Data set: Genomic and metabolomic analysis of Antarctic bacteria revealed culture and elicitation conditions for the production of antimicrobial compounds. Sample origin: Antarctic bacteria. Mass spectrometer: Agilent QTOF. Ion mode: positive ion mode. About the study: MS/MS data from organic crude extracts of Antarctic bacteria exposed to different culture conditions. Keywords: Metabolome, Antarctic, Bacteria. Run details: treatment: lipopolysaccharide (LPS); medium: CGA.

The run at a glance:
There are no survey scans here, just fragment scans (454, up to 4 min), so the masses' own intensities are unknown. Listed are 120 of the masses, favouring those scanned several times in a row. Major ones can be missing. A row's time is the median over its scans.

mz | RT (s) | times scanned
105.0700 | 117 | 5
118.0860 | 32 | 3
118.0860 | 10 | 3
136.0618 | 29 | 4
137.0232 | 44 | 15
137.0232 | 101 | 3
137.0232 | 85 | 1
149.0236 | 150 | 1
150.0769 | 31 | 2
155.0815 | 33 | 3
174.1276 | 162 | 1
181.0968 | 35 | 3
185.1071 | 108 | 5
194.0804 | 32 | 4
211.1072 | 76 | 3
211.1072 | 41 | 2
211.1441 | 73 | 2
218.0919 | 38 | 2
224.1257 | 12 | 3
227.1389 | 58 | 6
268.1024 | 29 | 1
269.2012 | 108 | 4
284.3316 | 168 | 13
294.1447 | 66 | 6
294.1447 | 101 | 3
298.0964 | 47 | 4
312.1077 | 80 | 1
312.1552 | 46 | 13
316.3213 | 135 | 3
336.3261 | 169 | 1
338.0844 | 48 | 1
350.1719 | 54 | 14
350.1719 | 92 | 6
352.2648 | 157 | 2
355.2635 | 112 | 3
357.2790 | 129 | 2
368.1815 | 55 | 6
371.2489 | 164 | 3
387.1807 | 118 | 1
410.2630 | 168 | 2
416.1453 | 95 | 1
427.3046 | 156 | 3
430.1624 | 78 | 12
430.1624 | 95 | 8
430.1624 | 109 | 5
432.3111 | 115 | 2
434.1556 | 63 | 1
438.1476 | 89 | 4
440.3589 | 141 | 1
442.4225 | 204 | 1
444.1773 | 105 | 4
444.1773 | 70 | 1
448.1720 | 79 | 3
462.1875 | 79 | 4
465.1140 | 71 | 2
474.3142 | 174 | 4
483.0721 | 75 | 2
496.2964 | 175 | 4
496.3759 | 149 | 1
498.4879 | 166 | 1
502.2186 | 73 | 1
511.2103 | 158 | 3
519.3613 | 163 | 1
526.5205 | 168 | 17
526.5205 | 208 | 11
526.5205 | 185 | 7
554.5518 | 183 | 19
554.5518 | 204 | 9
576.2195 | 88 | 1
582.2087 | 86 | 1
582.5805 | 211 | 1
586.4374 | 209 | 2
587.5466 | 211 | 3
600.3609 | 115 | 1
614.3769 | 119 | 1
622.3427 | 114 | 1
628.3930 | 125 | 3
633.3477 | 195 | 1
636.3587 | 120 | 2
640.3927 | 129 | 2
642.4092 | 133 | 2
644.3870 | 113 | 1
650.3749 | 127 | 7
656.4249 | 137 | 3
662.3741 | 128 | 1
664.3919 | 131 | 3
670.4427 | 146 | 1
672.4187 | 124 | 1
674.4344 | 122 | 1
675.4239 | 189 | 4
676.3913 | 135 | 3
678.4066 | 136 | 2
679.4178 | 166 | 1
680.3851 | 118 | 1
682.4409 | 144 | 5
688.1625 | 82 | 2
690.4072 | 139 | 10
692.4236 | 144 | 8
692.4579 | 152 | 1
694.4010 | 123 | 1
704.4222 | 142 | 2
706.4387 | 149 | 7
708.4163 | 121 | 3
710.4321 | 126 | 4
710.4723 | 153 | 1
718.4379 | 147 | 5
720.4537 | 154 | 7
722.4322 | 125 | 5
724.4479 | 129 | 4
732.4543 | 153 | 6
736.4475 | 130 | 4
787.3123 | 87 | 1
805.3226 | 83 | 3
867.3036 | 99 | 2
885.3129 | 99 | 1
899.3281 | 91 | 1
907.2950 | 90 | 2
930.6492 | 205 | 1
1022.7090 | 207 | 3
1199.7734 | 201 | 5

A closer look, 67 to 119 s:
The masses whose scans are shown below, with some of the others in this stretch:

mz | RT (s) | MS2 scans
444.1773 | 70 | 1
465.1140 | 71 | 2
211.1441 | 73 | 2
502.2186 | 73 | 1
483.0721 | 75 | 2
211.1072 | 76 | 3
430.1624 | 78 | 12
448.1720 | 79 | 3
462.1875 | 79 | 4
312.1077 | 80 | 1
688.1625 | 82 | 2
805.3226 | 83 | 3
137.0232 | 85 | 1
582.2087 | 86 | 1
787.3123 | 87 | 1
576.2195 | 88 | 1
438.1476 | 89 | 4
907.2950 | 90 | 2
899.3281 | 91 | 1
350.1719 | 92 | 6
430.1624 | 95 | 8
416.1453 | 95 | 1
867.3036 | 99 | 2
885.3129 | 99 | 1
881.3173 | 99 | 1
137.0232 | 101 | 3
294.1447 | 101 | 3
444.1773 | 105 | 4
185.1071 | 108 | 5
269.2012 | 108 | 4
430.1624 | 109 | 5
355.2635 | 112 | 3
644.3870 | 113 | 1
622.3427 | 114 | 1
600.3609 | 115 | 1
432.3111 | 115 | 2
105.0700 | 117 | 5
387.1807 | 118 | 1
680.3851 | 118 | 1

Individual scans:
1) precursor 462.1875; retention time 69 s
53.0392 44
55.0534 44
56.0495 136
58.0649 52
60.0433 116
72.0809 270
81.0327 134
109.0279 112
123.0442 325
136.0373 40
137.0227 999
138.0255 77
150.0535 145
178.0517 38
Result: Tentative composition C22H28N3O8+. (p = 0.72).
Peaks: 53.0392 C4H5+; 55.0534 C4H7+; 56.0495 C3H6N+; 58.0649 C3H8N+; 60.0433 C2H6NO+; 72.0809 C4H10N+; 81.0327 C5H5O+; 109.0279 C6H5O2+; 123.0442 C7H7O2+; 137.0227 C7H5O3+; 150.0535 C8H8NO2+
Structure candidates for C22H27N3O8 [M+H]+, most likely first: CC(O)C(NC(=O)c1cccc(O)c1O)C(=O)NCCCCNC(=O)c1cccc(O)c1O (in silico) (0.12); CC(OC(=O)c1cccc(O)c1O)C(N)C(=O)NCCCCNC(=O)c1cccc(O)c1O (in silico) (0.05); something else (0.83)

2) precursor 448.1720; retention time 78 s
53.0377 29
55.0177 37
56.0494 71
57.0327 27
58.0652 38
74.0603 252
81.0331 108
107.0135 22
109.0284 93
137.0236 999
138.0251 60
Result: Fragments with one fitting formula: 74.0603 C3H8NO+, 56.0494 C3H6N+. Tentative formulas, best first: C26H26NO6+, score 0.32. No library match.

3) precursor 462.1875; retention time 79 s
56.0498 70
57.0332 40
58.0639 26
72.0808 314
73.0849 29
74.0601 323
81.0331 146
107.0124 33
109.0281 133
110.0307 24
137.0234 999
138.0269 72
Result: Tentative composition C22H28N3O8+. (p = 0.72).
Peaks: 56.0498 C3H6N+; 72.0808 C4H10N+; 74.0601 C3H8NO+; 81.0331 C5H5O+; 109.0281 C6H5O2+; 137.0234 C7H5O3+

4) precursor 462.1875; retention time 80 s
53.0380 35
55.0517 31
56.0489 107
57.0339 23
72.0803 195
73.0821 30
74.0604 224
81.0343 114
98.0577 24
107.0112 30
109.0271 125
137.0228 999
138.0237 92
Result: Tentative composition C22H28N3O8+. (p = 0.72).
Peaks: 56.0489 C3H6N+; 72.0803 C4H10N+; 74.0604 C3H8NO+; 81.0343 C5H5O+; 109.0271 C6H5O2+; 137.0228 C7H5O3+

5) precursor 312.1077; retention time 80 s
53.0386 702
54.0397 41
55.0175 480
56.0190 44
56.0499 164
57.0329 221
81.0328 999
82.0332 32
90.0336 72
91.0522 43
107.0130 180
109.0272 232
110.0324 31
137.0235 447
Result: Ion C14H18NO7+, likely [M+H]+ of C14H17NO7; structure open. (p = 0.86).
Peaks: 53.0386 C4H5+; 55.0175 C3H3O+; 56.0499 C3H6N+; 57.0329 C3H5O+; 81.0328 C5H5O+; 90.0336 C6H4N+; 109.0272 C6H5O2+; 137.0235 C7H5O3+

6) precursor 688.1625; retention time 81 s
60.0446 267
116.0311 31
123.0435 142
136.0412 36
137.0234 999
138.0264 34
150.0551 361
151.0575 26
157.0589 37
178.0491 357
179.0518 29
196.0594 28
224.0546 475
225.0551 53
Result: [M+H]+ of C30H29N3O16; best candidate, uncertain: apo-Enterobactin, O=C(NC(COC(=O)C(COC(=O)C(CO)NC(=O)c1cccc(O)c1O)NC(=O)c1cccc(O)c1O)C(=O)O)c1cccc(O)c1O. (p = 0.53).
Peaks: 60.0446 C2H6NO+; 123.0435 C7H7O2+; 137.0234 C7H5O3+; 150.0551 C8H8NO2+; 178.0491 C9H8NO3+; 224.0546 C10H10NO5+
Structure candidates for C30H29N3O16 [M+H]+, most likely first: apo-Enterobactin, O=C(NC(COC(=O)C(COC(=O)C(CO)NC(=O)c1cccc(O)c1O)NC(=O)c1cccc(O)c1O)C(=O)O)c1cccc(O)c1O (0.53); something else (0.47)

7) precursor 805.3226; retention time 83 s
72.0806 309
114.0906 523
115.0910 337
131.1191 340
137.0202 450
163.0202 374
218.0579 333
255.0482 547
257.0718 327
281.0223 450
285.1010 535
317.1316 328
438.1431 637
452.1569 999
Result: Fragments with one fitting formula: 131.1191 C6H15N2O+, 72.0806 C4H10N+. No formula scored well. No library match.

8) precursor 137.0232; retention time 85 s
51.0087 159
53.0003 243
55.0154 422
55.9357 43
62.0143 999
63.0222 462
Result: Tentative composition C7H5O3+. (p = 0.73).
Peaks: 63.0222 C5H3+ loss of C2H2O3
Structure candidates for C7H4O3 [M+H]+, most likely first: 2,5-dihydroxybicyclo[4.1.0]hepta-1,3,5-trien-7-one, O=c1c2c(O)ccc(O)c12 (0.06); 2-oxabicyclo[4.2.0]octa-1(6),3-diene-5,8-dione, O=C1Cc2c1occc2=O (0.06); something else (0.88)

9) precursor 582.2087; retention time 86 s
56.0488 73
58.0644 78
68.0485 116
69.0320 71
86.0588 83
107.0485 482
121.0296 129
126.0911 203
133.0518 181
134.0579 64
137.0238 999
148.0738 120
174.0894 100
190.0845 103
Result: Fragments with one fitting formula: 86.0588 C4H8NO+, 58.0644 C3H8N+, 56.0488 C3H6N+. Tentative formulas, best first: C34H32NO8+, score 0.13. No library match.

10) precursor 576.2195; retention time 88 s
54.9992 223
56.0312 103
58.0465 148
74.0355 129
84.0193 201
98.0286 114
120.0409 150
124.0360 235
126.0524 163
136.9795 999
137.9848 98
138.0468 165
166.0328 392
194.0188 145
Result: No formula scored well. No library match.

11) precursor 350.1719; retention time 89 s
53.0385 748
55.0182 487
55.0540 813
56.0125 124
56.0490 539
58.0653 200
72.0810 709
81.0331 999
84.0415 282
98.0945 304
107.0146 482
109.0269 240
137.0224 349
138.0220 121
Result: Fragments with one fitting formula: 98.0945 C6H12N+, 72.0810 C4H10N+, 58.0653 C3H8N+, 56.0490 C3H6N+, 56.0125 C2H2NO+, 55.0540 C4H7+, 55.0182 C3H3O+, 53.0385 C4H5+. No formula scored well. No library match.

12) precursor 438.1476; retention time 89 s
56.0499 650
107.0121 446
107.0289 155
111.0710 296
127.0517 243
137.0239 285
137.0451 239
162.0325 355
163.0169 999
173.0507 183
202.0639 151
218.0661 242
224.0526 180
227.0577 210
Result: Fragments with one fitting formula: 56.0499 C3H6N+. No formula scored well. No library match.

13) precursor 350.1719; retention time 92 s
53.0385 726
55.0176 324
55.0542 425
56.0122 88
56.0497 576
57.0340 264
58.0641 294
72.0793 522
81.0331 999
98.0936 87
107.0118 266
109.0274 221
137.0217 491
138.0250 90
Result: Fragments with one fitting formula: 72.0793 C4H10N+, 58.0641 C3H8N+, 57.0340 C3H5O+, 56.0497 C3H6N+, 56.0122 C2H2NO+, 55.0542 C4H7+, 55.0176 C3H3O+, 53.0385 C4H5+. Tentative formulas, best first: C22H24NO3+, score 0.27. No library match.

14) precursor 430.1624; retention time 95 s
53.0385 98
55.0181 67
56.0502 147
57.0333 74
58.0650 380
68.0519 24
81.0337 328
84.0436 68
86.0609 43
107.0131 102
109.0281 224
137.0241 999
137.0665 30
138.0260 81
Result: Fragments with one fitting formula: 58.0650 C3H8N+, 57.0333 C3H5O+, 56.0502 C3H6N+, 55.0181 C3H3O+. Tentative formulas, best first: C18H28N3O7S+, score 0.08. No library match.

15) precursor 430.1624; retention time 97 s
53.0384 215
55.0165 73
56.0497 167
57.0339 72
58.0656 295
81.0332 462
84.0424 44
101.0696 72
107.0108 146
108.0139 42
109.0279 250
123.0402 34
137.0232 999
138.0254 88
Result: Fragments with one fitting formula: 101.0696 C4H9N2O+, 58.0656 C3H8N+, 57.0339 C3H5O+, 56.0497 C3H6N+, 55.0165 C3H3O+. Tentative formulas, best first: C18H28N3O7S+, score 0.09. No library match.

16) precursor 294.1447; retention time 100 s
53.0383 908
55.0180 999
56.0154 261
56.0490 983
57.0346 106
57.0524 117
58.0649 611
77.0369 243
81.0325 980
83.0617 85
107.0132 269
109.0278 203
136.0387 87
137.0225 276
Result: Fragments with one fitting formula: 83.0617 C4H7N2+, 58.0649 C3H8N+, 57.0346 C3H5O+, 56.0490 C3H6N+, 55.0180 C3H3O+. Tentative formulas, best first: C12H25NO5P+, score 0.33; C14H20N3O4+, score 0.32. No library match.

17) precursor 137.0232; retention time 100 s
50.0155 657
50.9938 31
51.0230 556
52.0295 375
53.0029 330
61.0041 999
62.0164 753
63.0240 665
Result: Ion C7H5O3+, likely [M+H]+ of C7H4O3; structure open. (p = 0.81).
Peaks: 51.0230 C4H3+ loss of C3H2O3; 53.0029 C3HO+ loss of C4H4O2; 63.0240 C5H3+ loss of C2H2O3
Structure candidates for C7H4O3 [M+H]+, most likely first: 2,3-dihydroxybicyclo[4.1.0]hepta-1(6),2,4-trien-7-one, O=c1c2ccc(O)c(O)c12 (0.09); O=C1Oc2cccc(O)c21 (in silico) (0.06); 1,2-benzodioxol-3-one, O=c1ooc2ccccc12 (0.05); 2,5-dihydroxybicyclo[4.1.0]hepta-1,3,5-trien-7-one, O=c1c2c(O)ccc(O)c12 (0.05); O=C1Oc2c(O)cccc21 (in silico) (0.03); something else (0.72)

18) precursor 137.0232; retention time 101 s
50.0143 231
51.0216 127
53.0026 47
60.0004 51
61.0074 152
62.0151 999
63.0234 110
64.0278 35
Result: The ion is C7H5O3+. (p = 0.94).
Peaks: 51.0216 C4H3+ loss of C3H2O3; 53.0026 C3HO+ loss of C4H4O2; 63.0234 C5H3+ loss of C2H2O3

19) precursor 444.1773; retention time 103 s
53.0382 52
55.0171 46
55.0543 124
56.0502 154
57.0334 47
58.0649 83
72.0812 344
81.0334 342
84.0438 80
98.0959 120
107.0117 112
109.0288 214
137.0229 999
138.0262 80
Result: Ion C22H26N3O7+, likely [M+H]+ of C22H25N3O7; structure open. (p = 0.71).
Peaks: 53.0382 C4H5+; 55.0171 C3H3O+; 55.0543 C4H7+; 56.0502 C3H6N+; 57.0334 C3H5O+; 58.0649 C3H8N+; 72.0812 C4H10N+; 81.0334 C5H5O+; 84.0438 C4H6NO+; 98.0959 C6H12N+; 109.0288 C6H5O2+; 137.0229 C7H5O3+
Structure candidates for C22H25N3O7 [M+H]+, most likely first: Photobactin, CC1OC(c2cccc(O)c2O)=NC1C(=O)NCCCCNC(=O)c1cccc(O)c1O (0.53); something else (0.47)

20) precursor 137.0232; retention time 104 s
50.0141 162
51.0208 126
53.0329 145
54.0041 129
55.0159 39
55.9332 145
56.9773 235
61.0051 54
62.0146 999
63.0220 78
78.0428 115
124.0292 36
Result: Ion C7H5O3+, likely [M+H]+ of C7H4O3; structure open. This scan alone may not settle the call. (p = 0.77).
Peaks: 63.0220 C5H3+ loss of C2H2O3
Structure candidates for C7H4O3 [M+H]+, most likely first: 2,3-dihydroxybicyclo[4.1.0]hepta-1(6),2,4-trien-7-one, O=c1c2ccc(O)c(O)c12 (0.08); O=C1Oc2cccc(O)c21 (in silico) (0.06); 1,2-benzodioxol-3-one, O=c1ooc2ccccc12 (0.05); 2,5-dihydroxybicyclo[4.1.0]hepta-1,3,5-trien-7-one, O=c1c2c(O)ccc(O)c12 (0.05); something else (0.76)

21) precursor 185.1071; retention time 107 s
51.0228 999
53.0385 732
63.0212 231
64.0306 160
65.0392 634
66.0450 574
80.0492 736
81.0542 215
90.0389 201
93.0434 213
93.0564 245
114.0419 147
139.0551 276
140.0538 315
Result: Ion C12H13N2+, likely [M+H]+ of C12H12N2; structure open. (p = 0.97).
Peaks: 51.0228 C4H3+; 53.0385 C4H5+; 63.0212 C5H3+; 65.0392 C5H5+; 80.0492 C5H6N+; 93.0434 C5H5N2+ loss of C7H8; 139.0551 C11H7+ loss of CH6N2

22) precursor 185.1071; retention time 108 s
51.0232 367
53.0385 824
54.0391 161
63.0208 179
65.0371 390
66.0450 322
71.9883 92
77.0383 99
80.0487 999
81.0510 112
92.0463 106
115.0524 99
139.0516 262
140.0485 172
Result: Ion C12H13N2+, likely [M+H]+ of C12H12N2; structure open. (p = 0.99).
Peaks: 51.0232 C4H3+; 53.0385 C4H5+; 65.0371 C5H5+; 77.0383 C6H5+; 80.0487 C5H6N+; 115.0524 C9H7+ loss of C3H6N2; 140.0485 C10H6N+ loss of C2H7N

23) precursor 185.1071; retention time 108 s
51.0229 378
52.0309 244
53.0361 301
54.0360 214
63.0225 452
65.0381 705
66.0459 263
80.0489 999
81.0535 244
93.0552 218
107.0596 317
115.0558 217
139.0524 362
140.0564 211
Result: Ion C12H13N2+, likely [M+H]+ of C12H12N2; structure open. (p = 0.95).
Peaks: 51.0229 C4H3+; 63.0225 C5H3+; 65.0381 C5H5+; 80.0489 C5H6N+; 107.0596 C6H7N2+ loss of C6H6; 139.0524 C11H7+ loss of CH6N2

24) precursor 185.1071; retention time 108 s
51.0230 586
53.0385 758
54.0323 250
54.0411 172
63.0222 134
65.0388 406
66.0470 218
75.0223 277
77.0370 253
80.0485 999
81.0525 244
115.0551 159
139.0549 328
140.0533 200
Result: Ion C12H13N2+, likely [M+H]+ of C12H12N2; structure open. (p = 0.99).
Peaks: 51.0230 C4H3+; 53.0385 C4H5+; 54.0323 C3H4N+; 63.0222 C5H3+; 65.0388 C5H5+; 77.0370 C6H5+; 80.0485 C5H6N+; 115.0551 C9H7+ loss of C3H6N2; 139.0549 C11H7+ loss of CH6N2

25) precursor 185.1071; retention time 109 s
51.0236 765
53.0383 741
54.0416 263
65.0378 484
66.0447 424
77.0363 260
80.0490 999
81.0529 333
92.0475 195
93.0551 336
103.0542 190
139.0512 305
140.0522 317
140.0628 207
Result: Ion C12H13N2+, likely [M+H]+ of C12H12N2; structure open. (p = 0.97).
Peaks: 51.0236 C4H3+; 53.0383 C4H5+; 65.0378 C5H5+; 80.0490 C5H6N+; 103.0542 C8H7+ loss of C4H6N2

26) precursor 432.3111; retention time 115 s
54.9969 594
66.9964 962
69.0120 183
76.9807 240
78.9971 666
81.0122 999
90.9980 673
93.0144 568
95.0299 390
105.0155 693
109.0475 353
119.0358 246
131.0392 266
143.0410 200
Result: Tentative composition C26H42NO4+. This scan alone may not settle the call. Much of the strong signal is not assigned to this ion.

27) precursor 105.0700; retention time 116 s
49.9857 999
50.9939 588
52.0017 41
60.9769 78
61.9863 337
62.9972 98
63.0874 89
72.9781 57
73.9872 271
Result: Tentative composition C8H9+. Much of the strong signal is not assigned to this ion.

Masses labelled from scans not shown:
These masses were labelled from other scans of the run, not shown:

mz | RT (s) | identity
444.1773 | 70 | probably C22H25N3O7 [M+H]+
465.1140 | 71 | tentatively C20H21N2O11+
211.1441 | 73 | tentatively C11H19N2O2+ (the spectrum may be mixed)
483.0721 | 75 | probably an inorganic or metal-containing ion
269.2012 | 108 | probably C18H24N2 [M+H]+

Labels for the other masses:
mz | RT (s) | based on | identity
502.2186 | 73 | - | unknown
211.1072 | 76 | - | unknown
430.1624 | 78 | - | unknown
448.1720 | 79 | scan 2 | unknown
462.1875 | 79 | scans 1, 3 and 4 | tentatively C22H28N3O8+
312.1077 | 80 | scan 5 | probably C14H17NO7 [M+H]+
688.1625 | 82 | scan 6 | tentatively apo-Enterobactin, C30H29N3O16 [M+H]+
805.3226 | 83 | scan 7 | unknown
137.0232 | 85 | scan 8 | tentatively C7H5O3+
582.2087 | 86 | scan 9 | unknown
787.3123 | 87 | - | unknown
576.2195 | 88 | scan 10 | unknown
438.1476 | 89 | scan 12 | unknown
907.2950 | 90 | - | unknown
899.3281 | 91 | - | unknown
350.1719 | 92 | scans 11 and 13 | unknown
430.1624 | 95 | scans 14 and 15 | unknown
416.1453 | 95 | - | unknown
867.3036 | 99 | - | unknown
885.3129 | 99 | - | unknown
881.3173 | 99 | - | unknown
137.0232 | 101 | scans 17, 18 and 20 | probably C7H4O3 [M+H]+
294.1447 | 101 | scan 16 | unknown
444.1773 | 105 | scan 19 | probably C22H25N3O7 [M+H]+
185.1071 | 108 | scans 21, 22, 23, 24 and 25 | probably C12H12N2 [M+H]+
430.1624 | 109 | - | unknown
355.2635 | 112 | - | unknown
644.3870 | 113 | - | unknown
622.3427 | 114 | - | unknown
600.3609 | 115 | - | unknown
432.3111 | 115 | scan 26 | tentatively C26H42NO4+ (the spectrum may be mixed)
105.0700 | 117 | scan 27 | tentatively C8H9+ (the spectrum may be mixed)
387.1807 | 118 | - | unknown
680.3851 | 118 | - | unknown